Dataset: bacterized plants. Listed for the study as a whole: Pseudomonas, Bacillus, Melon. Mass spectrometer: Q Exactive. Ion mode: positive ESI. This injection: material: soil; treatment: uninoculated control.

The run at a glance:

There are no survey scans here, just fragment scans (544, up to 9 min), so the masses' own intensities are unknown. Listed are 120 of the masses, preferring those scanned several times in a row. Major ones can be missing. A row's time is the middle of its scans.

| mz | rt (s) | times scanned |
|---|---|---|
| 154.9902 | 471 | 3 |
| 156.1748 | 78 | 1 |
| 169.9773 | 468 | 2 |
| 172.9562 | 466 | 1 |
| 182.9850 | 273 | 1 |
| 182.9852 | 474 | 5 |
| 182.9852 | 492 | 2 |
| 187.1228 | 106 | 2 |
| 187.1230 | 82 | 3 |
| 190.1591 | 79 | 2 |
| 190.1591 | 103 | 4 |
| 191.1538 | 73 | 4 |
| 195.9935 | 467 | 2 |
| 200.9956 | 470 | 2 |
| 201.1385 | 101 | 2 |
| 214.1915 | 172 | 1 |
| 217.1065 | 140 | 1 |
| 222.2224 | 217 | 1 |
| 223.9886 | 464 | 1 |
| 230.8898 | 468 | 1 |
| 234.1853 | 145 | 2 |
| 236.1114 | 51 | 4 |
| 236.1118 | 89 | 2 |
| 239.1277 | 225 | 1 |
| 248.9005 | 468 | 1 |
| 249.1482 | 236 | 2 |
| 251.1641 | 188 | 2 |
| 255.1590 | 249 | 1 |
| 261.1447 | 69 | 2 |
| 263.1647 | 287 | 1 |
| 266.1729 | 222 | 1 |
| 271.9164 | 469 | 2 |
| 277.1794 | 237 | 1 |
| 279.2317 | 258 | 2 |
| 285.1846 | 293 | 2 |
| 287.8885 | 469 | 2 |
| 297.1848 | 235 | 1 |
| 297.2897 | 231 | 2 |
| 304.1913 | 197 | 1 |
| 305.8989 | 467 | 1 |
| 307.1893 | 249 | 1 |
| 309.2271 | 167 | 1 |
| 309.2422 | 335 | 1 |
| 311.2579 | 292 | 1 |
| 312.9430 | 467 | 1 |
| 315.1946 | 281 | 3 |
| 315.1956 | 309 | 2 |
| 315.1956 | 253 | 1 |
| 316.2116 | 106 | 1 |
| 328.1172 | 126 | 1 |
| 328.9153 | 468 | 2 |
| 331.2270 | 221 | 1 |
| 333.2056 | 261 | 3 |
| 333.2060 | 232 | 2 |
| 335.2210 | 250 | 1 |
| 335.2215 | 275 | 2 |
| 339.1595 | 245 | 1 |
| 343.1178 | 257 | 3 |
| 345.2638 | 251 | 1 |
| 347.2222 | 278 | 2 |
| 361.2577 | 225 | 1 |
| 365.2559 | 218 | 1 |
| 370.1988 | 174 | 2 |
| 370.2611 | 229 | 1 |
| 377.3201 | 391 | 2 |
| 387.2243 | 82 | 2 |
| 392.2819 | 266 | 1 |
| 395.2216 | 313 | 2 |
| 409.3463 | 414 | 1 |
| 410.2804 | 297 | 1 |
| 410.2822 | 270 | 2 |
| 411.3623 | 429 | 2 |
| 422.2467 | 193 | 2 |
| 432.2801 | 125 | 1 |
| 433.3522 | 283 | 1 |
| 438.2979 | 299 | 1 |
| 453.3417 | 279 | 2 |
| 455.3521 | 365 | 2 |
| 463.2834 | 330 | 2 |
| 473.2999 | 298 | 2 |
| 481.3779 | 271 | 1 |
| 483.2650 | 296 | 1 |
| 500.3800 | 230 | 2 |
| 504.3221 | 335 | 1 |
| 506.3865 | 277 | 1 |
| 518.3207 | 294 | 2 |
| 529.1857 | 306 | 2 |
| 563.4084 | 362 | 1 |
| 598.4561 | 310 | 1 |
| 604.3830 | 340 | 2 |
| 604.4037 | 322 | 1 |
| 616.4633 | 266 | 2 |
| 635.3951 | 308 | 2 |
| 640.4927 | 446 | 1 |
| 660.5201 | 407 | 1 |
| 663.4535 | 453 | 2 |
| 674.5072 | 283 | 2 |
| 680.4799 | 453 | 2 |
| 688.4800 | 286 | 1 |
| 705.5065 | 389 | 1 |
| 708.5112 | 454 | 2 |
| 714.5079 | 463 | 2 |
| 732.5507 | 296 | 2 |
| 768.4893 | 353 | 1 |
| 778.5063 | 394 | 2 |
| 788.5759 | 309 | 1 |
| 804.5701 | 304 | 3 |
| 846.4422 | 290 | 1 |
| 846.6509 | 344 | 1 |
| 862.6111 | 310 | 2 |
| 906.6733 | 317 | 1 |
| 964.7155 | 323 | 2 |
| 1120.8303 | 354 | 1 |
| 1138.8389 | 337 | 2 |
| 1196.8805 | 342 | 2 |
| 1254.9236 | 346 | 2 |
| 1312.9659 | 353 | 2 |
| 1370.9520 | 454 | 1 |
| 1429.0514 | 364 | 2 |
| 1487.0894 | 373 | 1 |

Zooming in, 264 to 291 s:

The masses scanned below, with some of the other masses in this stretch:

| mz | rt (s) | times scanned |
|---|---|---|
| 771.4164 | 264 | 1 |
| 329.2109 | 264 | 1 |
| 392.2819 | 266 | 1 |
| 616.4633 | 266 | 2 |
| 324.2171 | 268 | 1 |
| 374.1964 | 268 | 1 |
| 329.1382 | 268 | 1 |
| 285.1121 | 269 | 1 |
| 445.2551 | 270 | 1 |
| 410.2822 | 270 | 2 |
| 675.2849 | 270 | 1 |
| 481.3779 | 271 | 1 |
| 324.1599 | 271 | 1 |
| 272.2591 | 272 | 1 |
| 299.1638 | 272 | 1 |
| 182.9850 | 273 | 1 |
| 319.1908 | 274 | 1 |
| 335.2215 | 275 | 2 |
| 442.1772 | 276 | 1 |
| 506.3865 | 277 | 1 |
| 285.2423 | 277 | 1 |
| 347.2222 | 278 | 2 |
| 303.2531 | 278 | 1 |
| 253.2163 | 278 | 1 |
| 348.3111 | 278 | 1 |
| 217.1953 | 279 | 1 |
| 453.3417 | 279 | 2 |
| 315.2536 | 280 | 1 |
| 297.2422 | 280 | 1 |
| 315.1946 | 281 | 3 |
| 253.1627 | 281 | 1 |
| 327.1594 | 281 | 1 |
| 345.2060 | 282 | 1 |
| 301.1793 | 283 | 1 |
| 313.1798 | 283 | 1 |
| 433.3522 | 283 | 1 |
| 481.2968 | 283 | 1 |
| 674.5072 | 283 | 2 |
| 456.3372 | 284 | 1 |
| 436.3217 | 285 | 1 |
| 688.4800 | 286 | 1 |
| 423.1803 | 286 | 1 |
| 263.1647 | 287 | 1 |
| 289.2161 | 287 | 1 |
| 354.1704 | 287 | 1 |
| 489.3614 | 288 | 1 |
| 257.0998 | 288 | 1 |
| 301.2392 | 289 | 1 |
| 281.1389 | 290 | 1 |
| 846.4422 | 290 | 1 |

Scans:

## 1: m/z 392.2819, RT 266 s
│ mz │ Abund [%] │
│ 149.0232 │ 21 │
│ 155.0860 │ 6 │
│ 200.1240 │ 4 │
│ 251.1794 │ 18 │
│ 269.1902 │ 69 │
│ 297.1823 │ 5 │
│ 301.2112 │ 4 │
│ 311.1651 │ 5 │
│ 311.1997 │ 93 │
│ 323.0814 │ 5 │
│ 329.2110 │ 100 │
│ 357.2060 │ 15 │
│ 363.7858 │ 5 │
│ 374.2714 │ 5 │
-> C23H38NO4+; most likely C23H34O4 as [M+NH4]+. No structure assigned. Estimated probability 0.78.
Peak assignments:
149.0232 = C8H5O3+
155.0860 = C12H11+
311.1997 = C21H27O2+
329.2110 = C21H29O3+
374.2714 = C23H36NO3+

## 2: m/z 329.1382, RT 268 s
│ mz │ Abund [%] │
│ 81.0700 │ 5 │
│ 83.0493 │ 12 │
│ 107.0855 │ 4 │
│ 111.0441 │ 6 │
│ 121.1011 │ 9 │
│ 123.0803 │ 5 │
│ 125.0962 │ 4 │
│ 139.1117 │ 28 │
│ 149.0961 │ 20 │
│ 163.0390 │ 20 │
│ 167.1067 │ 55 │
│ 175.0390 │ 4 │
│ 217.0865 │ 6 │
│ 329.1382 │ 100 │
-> The ion is C19H21O5+. Estimated probability 1.00.
Peak assignments:
81.0700 = C6H9+
83.0493 = C5H7O+
107.0855 = C8H11+
111.0441 = C6H7O2+
121.1011 = C9H13+
123.0803 = C8H11O+
125.0962 = C8H13O+
139.1117 = C9H15O+
149.0961 = C10H13O+
163.0390 = C9H7O3+
167.1067 = C10H15O2+
175.0390 = C10H7O3+
217.0865 = C13H13O3+
329.1382 = precursor

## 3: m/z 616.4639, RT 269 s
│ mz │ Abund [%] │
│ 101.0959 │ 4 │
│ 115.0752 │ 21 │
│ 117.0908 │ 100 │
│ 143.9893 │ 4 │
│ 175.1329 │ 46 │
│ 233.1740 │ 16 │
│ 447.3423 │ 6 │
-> PPG (10), CC(O)COC(C)COC(C)COC(C)COC(C)COC(C)COC(C)COC(C)COC(C)COC(C)CO or a close isomer (C30H62O11, [M+NH4]+). Estimated probability 0.94. Class: Organooxygen compounds.
Possible structures for C30H62O11 [M+NH4]+ (probability):
PPG (10), CC(O)COC(C)COC(C)COC(C)COC(C)COC(C)COC(C)COC(C)COC(C)COC(C)CO: 48%
CC(O)COC(C)COC(C)COC(C)COC(C)COCC(C)OCC(C)OCC(C)OCC(C)OCC(C)O: 10%
none of these: 42%
Peak assignments:
101.0959 = C6H13O+
115.0752 = C6H11O2+
117.0908 = C6H13O2+
175.1329 = C9H19O3+
233.1740 = C12H25O4+

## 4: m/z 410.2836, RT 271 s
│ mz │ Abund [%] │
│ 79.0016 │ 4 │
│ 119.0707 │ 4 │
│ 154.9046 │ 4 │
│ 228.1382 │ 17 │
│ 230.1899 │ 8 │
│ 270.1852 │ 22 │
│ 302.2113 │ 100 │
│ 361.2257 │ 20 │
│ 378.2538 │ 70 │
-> Formula C25H35N3O2, ion [M+H]+. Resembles Marineosin a (COC1CC(c2ccc[nH]2)=NC12OC(C)CC1CCCCCCCc3ccc([nH]3)C12) but not peak for peak; possibly an isomer.
Peak assignments:
228.1382 = C15H18NO+
230.1899 = C16H24N+
270.1852 = C18H24NO+
302.2113 = C19H28NO2+
361.2257 = C24H29N2O+
378.2538 = C24H32N3O+

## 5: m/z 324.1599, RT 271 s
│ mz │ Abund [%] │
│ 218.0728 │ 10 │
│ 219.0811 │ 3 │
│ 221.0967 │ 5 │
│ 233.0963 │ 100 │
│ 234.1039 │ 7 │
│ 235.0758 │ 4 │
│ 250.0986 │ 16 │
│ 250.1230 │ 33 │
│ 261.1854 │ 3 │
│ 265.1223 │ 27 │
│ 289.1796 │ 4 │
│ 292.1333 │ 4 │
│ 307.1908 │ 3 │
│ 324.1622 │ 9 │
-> C20H22NO3+; most likely C20H21NO3 as [M+H]+. No structure assigned. Estimated probability 0.96.
Possible structures for C20H21NO3 [M+H]+ (probability):
N-Acetylnornuciferine, COc1cc2c3c(c1OC)-c1ccccc1CC3N(C(C)=O)CC2: 36%
N-[2-(3,4-dimethoxyphenanthren-1-yl)ethyl]acetamide, COc1cc(CCNC(C)=O)c2ccc3ccccc3c2c1OC: 4%
none of these: 60%
Peak assignments:
218.0728 = C16H10O+•
221.0967 = C16H13O+
233.0963 = C17H13O+
250.0986 = C17H14O2+•
250.1230 = C17H16NO+
265.1223 = C18H17O2+
292.1333 = C19H18NO2+
324.1622 = precursor

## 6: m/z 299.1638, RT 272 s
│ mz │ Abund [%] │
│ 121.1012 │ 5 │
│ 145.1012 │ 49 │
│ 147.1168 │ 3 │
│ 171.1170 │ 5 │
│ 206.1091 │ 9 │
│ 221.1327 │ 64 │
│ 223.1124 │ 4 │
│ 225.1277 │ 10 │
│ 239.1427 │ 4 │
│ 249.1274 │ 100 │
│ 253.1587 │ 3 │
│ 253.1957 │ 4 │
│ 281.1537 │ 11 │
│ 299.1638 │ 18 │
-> The ion is C19H23O3+. Estimated probability 0.99.
Peak assignments:
121.1012 = C9H13+
145.1012 = C11H13+
171.1170 = C13H15+
221.1327 = C17H17+
223.1124 = C16H15O+
225.1277 = C16H17O+
249.1274 = C18H17O+
281.1537 = C19H21O2+
299.1638 = precursor

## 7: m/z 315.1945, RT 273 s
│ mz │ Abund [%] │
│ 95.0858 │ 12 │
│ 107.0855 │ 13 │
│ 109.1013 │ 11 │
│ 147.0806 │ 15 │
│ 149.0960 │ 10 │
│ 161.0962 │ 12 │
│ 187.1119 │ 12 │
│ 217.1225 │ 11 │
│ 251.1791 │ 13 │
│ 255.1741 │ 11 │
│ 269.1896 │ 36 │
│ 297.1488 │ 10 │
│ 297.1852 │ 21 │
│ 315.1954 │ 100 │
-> The ion is C20H27O3+. Estimated probability 0.98.
Peak assignments:
95.0858 = C7H11+
107.0855 = C8H11+
109.1013 = C8H13+
147.0806 = C10H11O+
149.0960 = C10H13O+
161.0962 = C11H13O+
187.1119 = C13H15O+
217.1225 = C14H17O2+
251.1791 = C19H23+
255.1741 = C18H23O+
269.1896 = C19H25O+
297.1852 = C20H25O2+
315.1954 = precursor

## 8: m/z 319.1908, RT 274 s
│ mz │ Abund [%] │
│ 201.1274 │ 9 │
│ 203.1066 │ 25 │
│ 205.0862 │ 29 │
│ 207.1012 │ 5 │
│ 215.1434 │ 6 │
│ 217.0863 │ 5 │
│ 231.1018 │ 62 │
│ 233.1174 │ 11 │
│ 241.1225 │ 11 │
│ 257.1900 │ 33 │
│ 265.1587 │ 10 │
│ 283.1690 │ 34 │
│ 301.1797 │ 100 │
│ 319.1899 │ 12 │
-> C19H27O4+; most likely C19H26O4 as [M+H]+. No structure assigned. Estimated probability 0.96.
Peak assignments:
201.1274 = C14H17O+
203.1066 = C13H15O2+
205.0862 = C12H13O3+
207.1012 = C12H15O3+
215.1434 = C15H19O+
217.0863 = C13H13O3+
231.1018 = C14H15O3+
233.1174 = C14H17O3+
241.1225 = C16H17O2+
257.1900 = C18H25O+
265.1587 = C19H21O+
283.1690 = C19H23O2+
301.1797 = C19H25O3+
319.1899 = precursor

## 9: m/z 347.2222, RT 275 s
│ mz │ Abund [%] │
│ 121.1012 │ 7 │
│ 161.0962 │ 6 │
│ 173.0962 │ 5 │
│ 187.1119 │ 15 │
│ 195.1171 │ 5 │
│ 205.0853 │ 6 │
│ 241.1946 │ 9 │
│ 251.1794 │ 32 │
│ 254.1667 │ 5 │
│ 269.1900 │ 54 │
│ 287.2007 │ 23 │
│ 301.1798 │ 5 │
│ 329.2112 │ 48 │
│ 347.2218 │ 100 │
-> C21H31O4+; most likely C21H30O4 as [M+H]+. No structure assigned. Estimated probability 0.97.
Peak assignments:
121.1012 = C9H13+
161.0962 = C11H13O+
173.0962 = C12H13O+
187.1119 = C13H15O+
205.0853 = C12H13O3+
241.1946 = C18H25+
251.1794 = C19H23+
254.1667 = C18H22O+•
269.1900 = C19H25O+
287.2007 = C19H27O2+
301.1798 = C19H25O3+
329.2112 = C21H29O3+
347.2218 = precursor

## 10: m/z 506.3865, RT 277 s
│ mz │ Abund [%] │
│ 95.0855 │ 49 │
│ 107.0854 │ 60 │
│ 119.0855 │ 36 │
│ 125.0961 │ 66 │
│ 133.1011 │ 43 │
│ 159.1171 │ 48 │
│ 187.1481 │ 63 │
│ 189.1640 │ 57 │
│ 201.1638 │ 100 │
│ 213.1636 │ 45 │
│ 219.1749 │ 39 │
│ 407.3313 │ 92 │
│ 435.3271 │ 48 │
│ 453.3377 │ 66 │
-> [M+NH4]+ of C30H48O5; a weak lead is Asiatic Acid, CC1CCC2(C(=O)O)CCC3(C)C(=CCC4C5(C)CC(O)C(O)C(C)(CO)C5CCC43C)C2C1C or something close to it. Estimated probability 0.63. Class: Prenol lipids.
Possible structures for C30H48O5 [M+NH4]+ (probability):
Asiatic Acid, CC1CCC2(C(=O)O)CCC3(C)C(=CCC4C5(C)CC(O)C(O)C(C)(CO)C5CCC43C)C2C1C: 28%
bayogenin, CC1(C)CCC2(C(=O)O)CCC3(C)C(=CCC4C5(C)CC(O)C(O)C(C)(CO)C5CCC43C)C2C1: 12%
uncaric acid, CC1CCC2(C(=O)O)CCC3(C)C(=CCC4C5(C)CCC(O)C(C)(C)C5C(O)CC43C)C2C1(C)O: 9%
Uncargenin C, CC1(C)CCC2(C(=O)O)CCC3(C)C(=CCC4C5(C)CCC(O)C(C)(CO)C5C(O)CC43C)C2C1: 9%
arjunic acid, CC1(C)CCC2(C(=O)O)CCC3(C)C(=CCC4C5(C)CC(O)C(O)C(C)(C)C5CCC43C)C2C1O: 6%
none of these: 36%
Peak assignments:
95.0855 = C7H11+
107.0854 = C8H11+
119.0855 = C9H11+
125.0961 = C8H13O+
133.1011 = C10H13+
159.1171 = C12H15+
187.1481 = C14H19+
189.1640 = C14H21+
201.1638 = C15H21+
213.1636 = C16H21+
219.1749 = C15H23O+
407.3313 = C29H43O+
435.3271 = C30H43O2+
453.3377 = C30H45O3+

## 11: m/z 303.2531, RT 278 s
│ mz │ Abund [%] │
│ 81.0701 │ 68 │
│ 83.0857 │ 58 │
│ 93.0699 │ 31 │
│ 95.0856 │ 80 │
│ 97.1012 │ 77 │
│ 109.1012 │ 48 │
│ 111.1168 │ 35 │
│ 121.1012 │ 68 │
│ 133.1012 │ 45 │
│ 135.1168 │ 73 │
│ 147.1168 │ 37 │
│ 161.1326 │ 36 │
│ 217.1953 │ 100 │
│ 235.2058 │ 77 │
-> C17H35O4+; most likely C17H34O4 as [M+H]+. No structure assigned. Estimated probability 0.99. Class: Fatty Acyls.
Possible structures for C17H34O4 [M+H]+ (probability):
methyl 10,16-dihydroxyhexadecanoate, COC(=O)CCCCCCCCC(O)CCCCCCO: 28%
methyl 9,16-dihydroxyhexadecanoate, COC(=O)CCCCCCCC(O)CCCCCCCO: 14%
methyl 7,16-dihydroxyhexadecanoate, COC(=O)CCCCCC(O)CCCCCCCCCO: 4%
methyl 8,16-dihydroxyhexadecanoate, COC(=O)CCCCCCC(O)CCCCCCCCO: 3%
none of these: 51%
Peak assignments:
81.0701 = C6H9+
83.0857 = C6H11+
93.0699 = C7H9+
95.0856 = C7H11+
97.1012 = C7H13+
109.1012 = C8H13+
111.1168 = C8H15+
121.1012 = C9H13+
133.1012 = C10H13+
135.1168 = C10H15+
147.1168 = C11H15+
161.1326 = C12H17+
217.1953 = C16H25+
235.2058 = C16H27O+

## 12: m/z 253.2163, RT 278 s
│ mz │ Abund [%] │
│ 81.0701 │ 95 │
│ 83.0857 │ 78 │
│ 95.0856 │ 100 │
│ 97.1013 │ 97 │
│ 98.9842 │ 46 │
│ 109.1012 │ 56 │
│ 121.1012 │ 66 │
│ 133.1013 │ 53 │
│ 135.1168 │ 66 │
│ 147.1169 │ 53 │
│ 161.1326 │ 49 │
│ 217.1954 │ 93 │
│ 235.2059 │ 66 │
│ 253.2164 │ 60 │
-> The ion is C16H29O2+. Estimated probability 1.00. Class: Fatty Acyls.
Peak assignments:
81.0701 = C6H9+
83.0857 = C6H11+
95.0856 = C7H11+
97.1013 = C7H13+
109.1012 = C8H13+
121.1012 = C9H13+
133.1013 = C10H13+
135.1168 = C10H15+
217.1954 = C16H25+
235.2059 = C16H27O+
253.2164 = precursor

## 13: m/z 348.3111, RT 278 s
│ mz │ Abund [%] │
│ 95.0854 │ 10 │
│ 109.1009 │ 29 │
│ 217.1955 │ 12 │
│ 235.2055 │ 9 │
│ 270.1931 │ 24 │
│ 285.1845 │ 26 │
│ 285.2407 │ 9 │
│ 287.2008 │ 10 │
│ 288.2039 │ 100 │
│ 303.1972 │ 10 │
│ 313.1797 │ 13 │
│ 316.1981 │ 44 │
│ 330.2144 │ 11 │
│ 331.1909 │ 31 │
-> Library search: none. No confident formula. By mass alone: 109.1009 C8H13+, 95.0854 C7H11+.

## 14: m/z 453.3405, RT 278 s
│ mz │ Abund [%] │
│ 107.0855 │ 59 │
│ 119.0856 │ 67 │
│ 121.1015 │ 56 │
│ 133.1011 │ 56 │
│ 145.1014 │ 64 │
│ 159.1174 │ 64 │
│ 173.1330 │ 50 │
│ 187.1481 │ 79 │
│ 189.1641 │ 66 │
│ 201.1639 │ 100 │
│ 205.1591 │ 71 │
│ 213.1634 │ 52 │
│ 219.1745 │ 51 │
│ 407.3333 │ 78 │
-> Elutes with scan 10, and together they fit one molecule, C30H48O5, as [M+NH4]+ there and [M+H-2H2O]+ here. So this ion is probably C30H45O3+.
Peak assignments:
107.0855 = C8H11+
119.0856 = C9H11+
121.1015 = C9H13+
133.1011 = C10H13+
145.1014 = C11H13+
159.1174 = C12H15+
173.1330 = C13H17+
187.1481 = C14H19+
189.1641 = C14H21+
201.1639 = C15H21+
205.1591 = C14H21O+
213.1634 = C16H21+
219.1745 = C15H23O+
407.3333 = C29H43O+

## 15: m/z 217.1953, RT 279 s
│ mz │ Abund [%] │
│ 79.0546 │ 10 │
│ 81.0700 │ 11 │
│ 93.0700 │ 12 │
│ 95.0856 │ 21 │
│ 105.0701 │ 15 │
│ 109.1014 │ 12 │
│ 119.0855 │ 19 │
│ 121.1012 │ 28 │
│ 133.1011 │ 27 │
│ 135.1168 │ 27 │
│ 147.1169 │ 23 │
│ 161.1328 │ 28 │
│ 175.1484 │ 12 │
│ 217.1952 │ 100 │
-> The ion is C16H25+. Estimated probability 1.00.
Peak assignments:
79.0546 = C6H7+
81.0700 = C6H9+
93.0700 = C7H9+
95.0856 = C7H11+
105.0701 = C8H9+
109.1014 = C8H13+
119.0855 = C9H11+
121.1012 = C9H13+
133.1011 = C10H13+
135.1168 = C10H15+
147.1169 = C11H15+
161.1328 = C12H17+
175.1484 = C13H19+
217.1952 = precursor

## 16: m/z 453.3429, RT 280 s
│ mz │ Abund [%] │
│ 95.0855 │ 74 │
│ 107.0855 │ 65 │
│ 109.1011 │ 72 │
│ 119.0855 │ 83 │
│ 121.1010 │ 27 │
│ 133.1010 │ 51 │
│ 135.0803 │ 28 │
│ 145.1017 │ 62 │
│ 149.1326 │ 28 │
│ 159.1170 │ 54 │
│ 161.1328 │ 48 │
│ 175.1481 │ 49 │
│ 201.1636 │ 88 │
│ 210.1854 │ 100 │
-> Elutes with scan 10, and the two masses fit one molecule, C30H48O5, as [M+NH4]+ there and [M+H-2H2O]+ here. From this scan alone: Best ion formula, uncertain: C24H45N4O4+. This spectrum alone may not be enough to confirm it. Estimated probability 0.65.
Possible structures for C24H44N4O4 [M+H]+ (probability):
O=C1CCCCCNC(=O)CCCCCNC(=O)CCCCCNC(=O)CCCCCN1: 28%
CC1CCCC(=O)NCCCCCC(=O)NCCCCCC(=O)NCCCCCC(=O)N1 (in silico): 3%
none of these: 69%
Peak assignments:
95.0855 = C7H11+
107.0855 = C8H11+
109.1011 = C8H13+
119.0855 = C9H11+
121.1010 = C9H13+
133.1010 = C10H13+
135.0803 = C9H11O+
145.1017 = C11H13+
149.1326 = C11H17+
159.1170 = C12H15+
161.1328 = C12H17+
175.1481 = C13H19+
201.1636 = C15H21+
210.1854 = C13H24NO+

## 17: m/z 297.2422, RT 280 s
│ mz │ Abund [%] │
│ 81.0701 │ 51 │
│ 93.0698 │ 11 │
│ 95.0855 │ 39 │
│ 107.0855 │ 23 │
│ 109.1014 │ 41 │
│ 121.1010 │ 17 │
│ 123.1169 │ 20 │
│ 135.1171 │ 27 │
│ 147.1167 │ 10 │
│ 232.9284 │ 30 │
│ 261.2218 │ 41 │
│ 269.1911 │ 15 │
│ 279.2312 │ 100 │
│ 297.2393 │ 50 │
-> [M+H]+ of C18H32O3. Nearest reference: FA 18:2;O; the fit is partial.
Peak assignments:
81.0701 = C6H9+
93.0698 = C7H9+
95.0855 = C7H11+
107.0855 = C8H11+
109.1014 = C8H13+
121.1010 = C9H13+
123.1169 = C9H15+
135.1171 = C10H15+
147.1167 = C11H15+
261.2218 = C18H29O+
279.2312 = C18H31O2+
297.2393 = precursor

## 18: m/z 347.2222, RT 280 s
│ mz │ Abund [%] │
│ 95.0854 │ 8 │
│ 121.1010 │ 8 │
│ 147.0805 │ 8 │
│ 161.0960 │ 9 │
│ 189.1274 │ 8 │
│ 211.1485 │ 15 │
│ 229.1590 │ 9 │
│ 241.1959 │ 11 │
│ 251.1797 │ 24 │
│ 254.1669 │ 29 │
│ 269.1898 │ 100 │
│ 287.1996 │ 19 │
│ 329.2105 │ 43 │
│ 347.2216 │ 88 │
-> C21H31O4+; most likely C21H30O4 as [M+H]+. No structure assigned. Estimated probability 0.96.
Peak assignments:
95.0854 = C7H11+
121.1010 = C9H13+
147.0805 = C10H11O+
161.0960 = C11H13O+
189.1274 = C13H17O+
211.1485 = C16H19+
229.1590 = C16H21O+
241.1959 = C18H25+
251.1797 = C19H23+
254.1669 = C18H22O+•
269.1898 = C19H25O+
287.1996 = C19H27O2+
329.2105 = C21H29O3+
347.2216 = precursor

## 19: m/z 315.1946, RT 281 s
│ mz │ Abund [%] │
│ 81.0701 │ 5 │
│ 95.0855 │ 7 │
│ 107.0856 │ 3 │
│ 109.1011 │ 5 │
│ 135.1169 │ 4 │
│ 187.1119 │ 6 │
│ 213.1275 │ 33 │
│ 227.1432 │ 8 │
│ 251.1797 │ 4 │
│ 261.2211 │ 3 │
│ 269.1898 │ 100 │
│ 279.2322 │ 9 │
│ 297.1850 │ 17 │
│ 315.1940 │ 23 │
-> The ion is C20H27O3+. Estimated probability 0.99.
Possible structures (probability):
CC(C)c1ccc2c(c1)C(=O)CC1C(C)(C(=O)O)CCCC21C as [M+H]+: 32%
sphaeropsidin C, C=CC1(C)C=C2C(=O)CC3C(C)(C)CCCC3(C(=O)O)C2(O)CC1 as [M+H-H2O]+: 6%
CC(C)c1ccc2c(c1)C(=O)CC1C(C)(C)CCCC21C(=O)O as [M+H]+: 4%
12-Oxograndiflorenic acid, C=C1CC23CCC4C(C)(C(=O)O)CCCC4(C)C2=CC(=O)C1C3 as [M+H]+: 4%
none of these: 54%
Peak assignments:
81.0701 = C6H9+
95.0855 = C7H11+
109.1011 = C8H13+
135.1169 = C10H15+
187.1119 = C13H15O+
213.1275 = C15H17O+
227.1432 = C16H19O+
269.1898 = C19H25O+
297.1850 = C20H25O2+
315.1940 = precursor

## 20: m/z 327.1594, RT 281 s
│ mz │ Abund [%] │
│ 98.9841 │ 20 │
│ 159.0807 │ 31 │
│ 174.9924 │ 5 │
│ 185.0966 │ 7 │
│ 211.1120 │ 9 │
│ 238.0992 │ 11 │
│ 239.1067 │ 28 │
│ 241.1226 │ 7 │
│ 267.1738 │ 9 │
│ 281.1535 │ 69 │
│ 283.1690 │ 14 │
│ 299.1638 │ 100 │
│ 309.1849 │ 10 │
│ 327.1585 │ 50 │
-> The ion is C20H23O4+. Estimated probability 1.00.
Peak assignments:
159.0807 = C11H11O+
185.0966 = C13H13O+
211.1120 = C15H15O+
238.0992 = C16H14O2+•
239.1067 = C16H15O2+
241.1226 = C16H17O2+
281.1535 = C19H21O2+
283.1690 = C19H23O2+
299.1638 = C19H23O3+
327.1585 = precursor

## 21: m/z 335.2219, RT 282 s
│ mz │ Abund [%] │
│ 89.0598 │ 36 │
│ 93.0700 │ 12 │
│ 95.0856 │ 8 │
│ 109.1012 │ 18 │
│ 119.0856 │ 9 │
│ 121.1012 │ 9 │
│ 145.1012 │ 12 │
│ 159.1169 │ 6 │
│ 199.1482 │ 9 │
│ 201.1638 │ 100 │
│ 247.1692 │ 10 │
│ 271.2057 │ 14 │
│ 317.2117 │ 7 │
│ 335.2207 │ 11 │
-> C20H31O4+; most likely C20H30O4 as [M+H]+. No structure assigned. Estimated probability 0.96.
Possible structures for C20H30O4 [M+H]+ (probability):
CC(C)C1(O)C=C2C(=O)CC3C(C)(C(=O)O)CCCC3(C)C2CC1: 8%
CC1(C(=O)O)CCCC2(C)C3CC4OC(C)(C)C4(O)C=C3CCC12: 4%
none of these: 88%
Peak assignments:
93.0700 = C7H9+
95.0856 = C7H11+
109.1012 = C8H13+
119.0856 = C9H11+
121.1012 = C9H13+
145.1012 = C11H13+
159.1169 = C12H15+
199.1482 = C15H19+
201.1638 = C15H21+
247.1692 = C16H23O2+
271.2057 = C19H27O+
317.2117 = C20H29O3+
335.2207 = precursor

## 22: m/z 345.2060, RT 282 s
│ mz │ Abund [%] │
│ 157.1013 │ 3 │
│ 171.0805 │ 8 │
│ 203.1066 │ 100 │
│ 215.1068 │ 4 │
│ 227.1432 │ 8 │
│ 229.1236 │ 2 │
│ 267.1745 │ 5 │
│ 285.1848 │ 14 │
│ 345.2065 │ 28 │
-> C21H29O4+; most likely C21H28O4 as [M+H]+. No structure assigned. Estimated probability 0.99. Class: Prenol lipids.
Possible structures for C21H28O4 [M+H]+ (probability):
Methyl 15-hydroxy-7-oxodehydroabietate, COC(=O)C1(C)CCCC2(C)c3ccc(C(C)(C)O)cc3C(=O)CC12: 38%
COC(=O)C1(C)CCCC2(C)c3cc(OC)c(C(C)=O)cc3CCC12: 27%
COC(=O)C1(C)CCCC2(C)c3cc(O)c(C(C)C)cc3C(=O)CC12: 5%
none of these: 30%
Peak assignments:
171.0805 = C12H11O+
203.1066 = C13H15O2+
227.1432 = C16H19O+
267.1745 = C19H23O+
285.1848 = C19H25O2+
345.2065 = precursor

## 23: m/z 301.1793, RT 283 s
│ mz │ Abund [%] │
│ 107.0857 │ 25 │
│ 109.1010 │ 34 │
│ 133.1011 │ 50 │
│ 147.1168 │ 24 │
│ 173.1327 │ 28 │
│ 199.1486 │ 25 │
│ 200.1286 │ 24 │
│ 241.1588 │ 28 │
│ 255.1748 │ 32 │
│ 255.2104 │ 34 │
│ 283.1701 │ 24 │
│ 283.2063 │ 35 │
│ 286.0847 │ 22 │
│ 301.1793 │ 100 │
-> The ion is C19H25O3+. Estimated probability 1.00.
Peak assignments:
107.0857 = C8H11+
109.1010 = C8H13+
133.1011 = C10H13+
147.1168 = C11H15+
173.1327 = C13H17+
199.1486 = C15H19+
241.1588 = C17H21O+
255.1748 = C18H23O+
283.1701 = C19H23O2+
301.1793 = precursor

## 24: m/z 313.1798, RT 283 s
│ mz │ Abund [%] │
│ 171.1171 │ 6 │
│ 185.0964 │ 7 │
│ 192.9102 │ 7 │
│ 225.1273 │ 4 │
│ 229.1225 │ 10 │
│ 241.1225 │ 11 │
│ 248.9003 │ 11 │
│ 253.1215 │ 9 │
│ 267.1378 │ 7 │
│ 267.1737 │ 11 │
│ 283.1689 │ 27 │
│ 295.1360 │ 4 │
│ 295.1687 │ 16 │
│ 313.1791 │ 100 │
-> The ion is C20H25O3+. Estimated probability 1.00.
Peak assignments:
171.1171 = C13H15+
185.0964 = C13H13O+
225.1273 = C16H17O+
229.1225 = C15H17O2+
241.1225 = C16H17O2+
253.1215 = C17H17O2+
267.1378 = C18H19O2+
267.1737 = C19H23O+
283.1689 = C19H23O2+
295.1687 = C20H23O2+
313.1791 = precursor

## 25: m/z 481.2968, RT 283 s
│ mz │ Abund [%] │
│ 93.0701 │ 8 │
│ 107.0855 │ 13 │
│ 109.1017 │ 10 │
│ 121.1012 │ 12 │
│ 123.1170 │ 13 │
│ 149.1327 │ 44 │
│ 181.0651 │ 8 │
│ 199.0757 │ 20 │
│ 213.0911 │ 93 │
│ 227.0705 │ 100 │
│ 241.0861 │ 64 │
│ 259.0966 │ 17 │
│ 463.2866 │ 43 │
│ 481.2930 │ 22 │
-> The ion is C30H41O5+. Estimated probability 0.99.
Peak assignments:
93.0701 = C7H9+
107.0855 = C8H11+
109.1017 = C8H13+
121.1012 = C9H13+
123.1170 = C9H15+
149.1327 = C11H17+
181.0651 = C13H9O+
199.0757 = C13H11O2+
213.0911 = C14H13O2+
227.0705 = C14H11O3+
241.0861 = C15H13O3+
259.0966 = C15H15O4+
463.2866 = C30H39O4+
481.2930 = precursor

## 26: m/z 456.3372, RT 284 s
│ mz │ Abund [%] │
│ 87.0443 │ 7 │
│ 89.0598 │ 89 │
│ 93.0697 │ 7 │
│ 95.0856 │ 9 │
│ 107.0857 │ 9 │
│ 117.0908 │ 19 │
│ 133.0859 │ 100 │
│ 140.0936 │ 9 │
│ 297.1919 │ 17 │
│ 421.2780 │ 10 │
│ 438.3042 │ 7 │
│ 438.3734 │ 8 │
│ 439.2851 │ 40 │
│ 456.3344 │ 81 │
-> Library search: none. No confident formula. By mass alone: 107.0857 C8H11+, 95.0856 C7H11+, 93.0697 C7H9+, 89.0598 C4H9O2+, 87.0443 C4H7O2+. Often a marker: 89.0598 (polyethylene glycol unit); isomers are possible.

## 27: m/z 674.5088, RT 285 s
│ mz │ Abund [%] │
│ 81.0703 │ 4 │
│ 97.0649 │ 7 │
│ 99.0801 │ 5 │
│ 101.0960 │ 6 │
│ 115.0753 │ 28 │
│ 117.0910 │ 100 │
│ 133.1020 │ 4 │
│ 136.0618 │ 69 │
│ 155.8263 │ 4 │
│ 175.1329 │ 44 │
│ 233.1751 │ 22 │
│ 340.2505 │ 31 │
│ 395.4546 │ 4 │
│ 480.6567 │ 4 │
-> The ion is C33H72NO12+. Estimated probability 0.99. Class: Organooxygen compounds.
Peak assignments:
97.0649 = C6H9O+
99.0801 = C6H11O+
101.0960 = C6H13O+
115.0753 = C6H11O2+
117.0910 = C6H13O2+
175.1329 = C9H19O3+
233.1751 = C12H25O4+
340.2505 = C19H34NO4+

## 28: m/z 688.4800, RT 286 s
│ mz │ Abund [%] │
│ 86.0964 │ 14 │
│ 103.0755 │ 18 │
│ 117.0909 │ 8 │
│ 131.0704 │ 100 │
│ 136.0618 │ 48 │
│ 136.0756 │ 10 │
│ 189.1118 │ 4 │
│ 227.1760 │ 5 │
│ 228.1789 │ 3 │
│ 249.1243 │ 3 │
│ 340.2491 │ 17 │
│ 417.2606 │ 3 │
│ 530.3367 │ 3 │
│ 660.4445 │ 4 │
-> Best ion formula, uncertain: C33H70NO13+. This scan alone may not settle the call. Estimated probability 0.73.
Possible structures for C33H66O13 [M+NH4]+ (probability):
CC(O)COC(C)COC(C)COC(C)COC(C)COC(C)COC(C)COC(C)COC(C)COC(C)COC(C)C(=O)O (in silico): 8%
CC(O)COC(C)COC(C)COC(C)COC(C)COC(C)COC(C)COC(C)COC(C)COC(C)COCCC(=O)O: 4%
none of these: 88%
Peak assignments:
103.0755 = C5H11O2+
117.0909 = C6H13O2+
131.0704 = C6H11O3+
340.2491 = C19H34NO4+

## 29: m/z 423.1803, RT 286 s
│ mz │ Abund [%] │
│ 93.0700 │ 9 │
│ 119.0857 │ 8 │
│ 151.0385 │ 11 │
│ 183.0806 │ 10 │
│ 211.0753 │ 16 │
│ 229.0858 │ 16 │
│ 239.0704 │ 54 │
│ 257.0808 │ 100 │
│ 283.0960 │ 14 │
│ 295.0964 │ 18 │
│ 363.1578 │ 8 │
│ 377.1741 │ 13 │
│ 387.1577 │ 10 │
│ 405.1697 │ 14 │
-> The ion is C25H27O6+. Estimated probability 0.92.
Peak assignments:
93.0700 = C7H9+
119.0857 = C9H11+
151.0385 = C8H7O3+
183.0806 = C13H11O+
211.0753 = C14H11O2+
229.0858 = C14H13O3+
239.0704 = C15H11O3+
257.0808 = C15H13O4+
283.0960 = C17H15O4+
295.0964 = C18H15O4+
363.1578 = C23H23O4+
377.1741 = C24H25O4+
387.1577 = C25H23O4+
405.1697 = C25H25O5+

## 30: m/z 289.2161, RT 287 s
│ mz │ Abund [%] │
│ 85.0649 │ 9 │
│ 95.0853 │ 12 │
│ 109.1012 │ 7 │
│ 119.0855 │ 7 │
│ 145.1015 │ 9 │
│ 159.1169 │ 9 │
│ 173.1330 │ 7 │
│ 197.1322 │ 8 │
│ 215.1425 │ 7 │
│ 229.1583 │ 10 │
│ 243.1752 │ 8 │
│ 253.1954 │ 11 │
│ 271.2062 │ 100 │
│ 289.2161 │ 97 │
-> The ion is C19H29O2+. Estimated probability 1.00.
Peak assignments:
85.0649 = C5H9O+
95.0853 = C7H11+
109.1012 = C8H13+
119.0855 = C9H11+
145.1015 = C11H13+
159.1169 = C12H15+
173.1330 = C13H17+
215.1425 = C15H19O+
229.1583 = C16H21O+
243.1752 = C17H23O+
253.1954 = C19H25+
271.2062 = C19H27O+
289.2161 = precursor

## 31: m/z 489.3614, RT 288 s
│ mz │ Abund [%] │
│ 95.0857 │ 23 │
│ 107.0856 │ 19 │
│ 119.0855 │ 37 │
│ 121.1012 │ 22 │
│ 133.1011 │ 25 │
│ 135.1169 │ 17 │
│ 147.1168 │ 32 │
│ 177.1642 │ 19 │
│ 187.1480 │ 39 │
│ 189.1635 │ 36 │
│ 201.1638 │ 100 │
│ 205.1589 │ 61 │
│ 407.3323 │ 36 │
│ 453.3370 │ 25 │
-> C30H48O5, [M+H]+: euscaphic acid or an isomer (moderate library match). CC1CCC2(C(=O)O)CCC3(C)C(=CCC4C5(C)CC(O)C(O)C(C)(C)C5CCC43C)C2C1(C)O Alternative with the same formula: arjunic acid (CC1(C)CCC2(C(=O)O)CCC3(C)C(=CCC4C5(C)CC(O)C(O)C(C)(C)C5CCC43C)C2C1O). (Lipids and lipid-like molecules / Prenol lipids).
Peak assignments:
107.0856 = C8H11+
119.0855 = C9H11+
121.1012 = C9H13+
133.1011 = C10H13+
135.1169 = C10H15+
147.1168 = C11H15+
177.1642 = C13H21+
187.1480 = C14H19+
189.1635 = C14H21+
201.1638 = C15H21+
205.1589 = C14H21O+
407.3323 = C29H43O+
453.3370 = C30H45O3+

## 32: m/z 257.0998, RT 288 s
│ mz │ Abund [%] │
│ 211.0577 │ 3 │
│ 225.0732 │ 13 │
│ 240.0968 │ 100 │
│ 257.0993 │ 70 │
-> C16H17OS+; most likely C16H16OS as [M+H]+. No structure assigned. Estimated probability 0.90.
Possible structures for C16H16OS [M+H]+ (probability):
3-ethyl-8-methyl-6H-benzo[c]thiochromene 5-oxide, CCc1ccc2c(c1)S(=O)Cc1cc(C)ccc1-2: 4%
2,9,9-trimethylthioxanthene 10-oxide, Cc1ccc2c(c1)C(C)(C)c1ccccc1S2=O: 3%
CCc1ccc2c(c1)S(=O)c1cc(CC)ccc1-2 (in silico): 3%
none of these: 90%
Peak assignments:
225.0732 = C15H13S+
240.0968 = C16H16S+•
257.0993 = precursor

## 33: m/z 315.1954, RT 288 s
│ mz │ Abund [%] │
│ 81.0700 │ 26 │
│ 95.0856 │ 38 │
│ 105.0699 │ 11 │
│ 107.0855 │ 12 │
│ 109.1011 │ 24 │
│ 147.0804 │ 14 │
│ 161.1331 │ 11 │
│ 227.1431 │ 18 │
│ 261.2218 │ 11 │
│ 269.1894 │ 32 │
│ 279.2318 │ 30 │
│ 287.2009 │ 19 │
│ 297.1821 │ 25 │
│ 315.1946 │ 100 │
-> The ion is C20H27O3+. Estimated probability 0.99.
Peak assignments:
81.0700 = C6H9+
95.0856 = C7H11+
105.0699 = C8H9+
107.0855 = C8H11+
109.1011 = C8H13+
147.0804 = C10H11O+
161.1331 = C12H17+
227.1431 = C16H19O+
269.1894 = C19H25O+
287.2009 = C19H27O2+
315.1946 = precursor

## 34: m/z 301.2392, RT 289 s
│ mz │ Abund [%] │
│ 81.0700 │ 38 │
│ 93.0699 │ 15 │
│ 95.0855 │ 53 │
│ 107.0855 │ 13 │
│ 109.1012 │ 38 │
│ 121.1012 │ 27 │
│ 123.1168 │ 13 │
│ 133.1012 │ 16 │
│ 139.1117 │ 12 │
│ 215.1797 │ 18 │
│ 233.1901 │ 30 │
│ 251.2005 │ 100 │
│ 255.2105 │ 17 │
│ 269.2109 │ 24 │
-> C17H33O4+; most likely C17H32O4 as [M+H]+. No structure assigned. Estimated probability 0.99. Class: Fatty Acyls.
Possible structures for C17H32O4 [M+H]+ (probability):
methyl 16-hydroxy-9-oxohexadecanoate, COC(=O)CCCCCCCC(=O)CCCCCCCO: 32%
16-methoxy-16-oxohexadecanoic acid, COC(=O)CCCCCCCCCCCCCCC(=O)O: 3%
methyl 16-hydroxy-8-oxohexadecanoate, COC(=O)CCCCCCC(=O)CCCCCCCCO: 3%
none of these: 62%
Peak assignments:
81.0700 = C6H9+
93.0699 = C7H9+
95.0855 = C7H11+
107.0855 = C8H11+
109.1012 = C8H13+
121.1012 = C9H13+
123.1168 = C9H15+
133.1012 = C10H13+
139.1117 = C9H15O+
215.1797 = C16H23+
233.1901 = C16H25O+
251.2005 = C16H27O2+
269.2109 = C16H29O3+

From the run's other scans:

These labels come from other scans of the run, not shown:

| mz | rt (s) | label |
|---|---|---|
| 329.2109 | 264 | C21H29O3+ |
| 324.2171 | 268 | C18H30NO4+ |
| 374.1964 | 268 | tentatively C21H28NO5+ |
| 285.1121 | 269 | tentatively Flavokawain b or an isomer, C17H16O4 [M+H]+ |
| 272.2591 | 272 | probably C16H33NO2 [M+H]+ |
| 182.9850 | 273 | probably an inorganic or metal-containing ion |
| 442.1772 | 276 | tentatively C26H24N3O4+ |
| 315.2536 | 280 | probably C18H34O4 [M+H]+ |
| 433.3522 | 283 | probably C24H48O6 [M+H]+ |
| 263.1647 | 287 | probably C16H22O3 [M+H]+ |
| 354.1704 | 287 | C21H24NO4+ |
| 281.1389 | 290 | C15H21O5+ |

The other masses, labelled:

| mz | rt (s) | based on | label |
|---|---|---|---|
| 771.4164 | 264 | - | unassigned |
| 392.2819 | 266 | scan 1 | probably C23H34O4 [M+NH4]+ |
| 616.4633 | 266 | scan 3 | PPG (10) or an isomer, C30H62O11 [M+NH4]+, usually a lab contaminant |
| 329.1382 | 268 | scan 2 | C19H21O5+ |
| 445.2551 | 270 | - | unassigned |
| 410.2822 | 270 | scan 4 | tentatively Marineosin a or an isomer, C25H35N3O2 [M+H]+ |
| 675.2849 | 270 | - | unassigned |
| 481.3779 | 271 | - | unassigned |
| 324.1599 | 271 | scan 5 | probably C20H21NO3 [M+H]+ |
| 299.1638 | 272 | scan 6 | C19H23O3+ |
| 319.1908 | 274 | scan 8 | probably C19H26O4 [M+H]+ |
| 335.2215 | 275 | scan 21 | probably C20H30O4 [M+H]+ |
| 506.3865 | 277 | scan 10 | tentatively Asiatic Acid or an isomer, C30H48O5 [M+NH4]+ |
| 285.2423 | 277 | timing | probably [M+H-H2O]+ of the molecule that gives 303.2531 (C17H34O4) |
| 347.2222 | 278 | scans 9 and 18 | probably C21H30O4 [M+H]+ |
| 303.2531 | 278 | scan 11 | probably C17H34O4 [M+H]+ |
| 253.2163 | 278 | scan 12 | C16H29O2+ |
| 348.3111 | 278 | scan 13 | unassigned |
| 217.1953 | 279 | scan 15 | C16H25+ |
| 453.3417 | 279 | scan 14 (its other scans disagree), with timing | probably [M+H-2H2O]+ of the molecule that gives 506.3865 (tentatively Asiatic Acid or an isomer) |
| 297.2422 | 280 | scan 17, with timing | tentatively FA 18:2;O or an isomer, C18H32O3 [M+H]+, though it may just be [M+H-H2O]+ of the molecule that gives 315.2536 (C18H34O4) |
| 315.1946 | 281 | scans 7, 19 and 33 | C20H27O3+ |
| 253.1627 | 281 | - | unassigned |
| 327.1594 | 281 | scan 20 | C20H23O4+ |
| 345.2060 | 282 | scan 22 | probably C21H28O4 [M+H]+ |
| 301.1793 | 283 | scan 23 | C19H25O3+ |
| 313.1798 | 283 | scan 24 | C20H25O3+ |
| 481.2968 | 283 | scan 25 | C30H41O5+ |
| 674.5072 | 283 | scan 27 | C33H72NO12+ |
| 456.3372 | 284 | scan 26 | unassigned |
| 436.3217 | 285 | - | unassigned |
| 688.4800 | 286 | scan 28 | tentatively C33H70NO13+ |
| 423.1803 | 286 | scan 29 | C25H27O6+ |
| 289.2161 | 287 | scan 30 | C19H29O2+ |
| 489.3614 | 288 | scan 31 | tentatively euscaphic acid or an isomer, C30H48O5 [M+H]+ |
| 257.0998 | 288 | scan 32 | probably C16H16OS [M+H]+ |
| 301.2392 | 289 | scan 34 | probably C17H32O4 [M+H]+ |
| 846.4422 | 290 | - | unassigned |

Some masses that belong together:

- At 277 s, 2 masses probably come from one molecule, tentatively Asiatic Acid or an isomer (C30H48O5): 506.3865 [M+NH4]+ and 453.3417 [M+H-2H2O]+.
- At 278 s, 2 masses probably come from one molecule, C17H34O4: 303.2531 [M+H]+ and 285.2423 [M+H-H2O]+.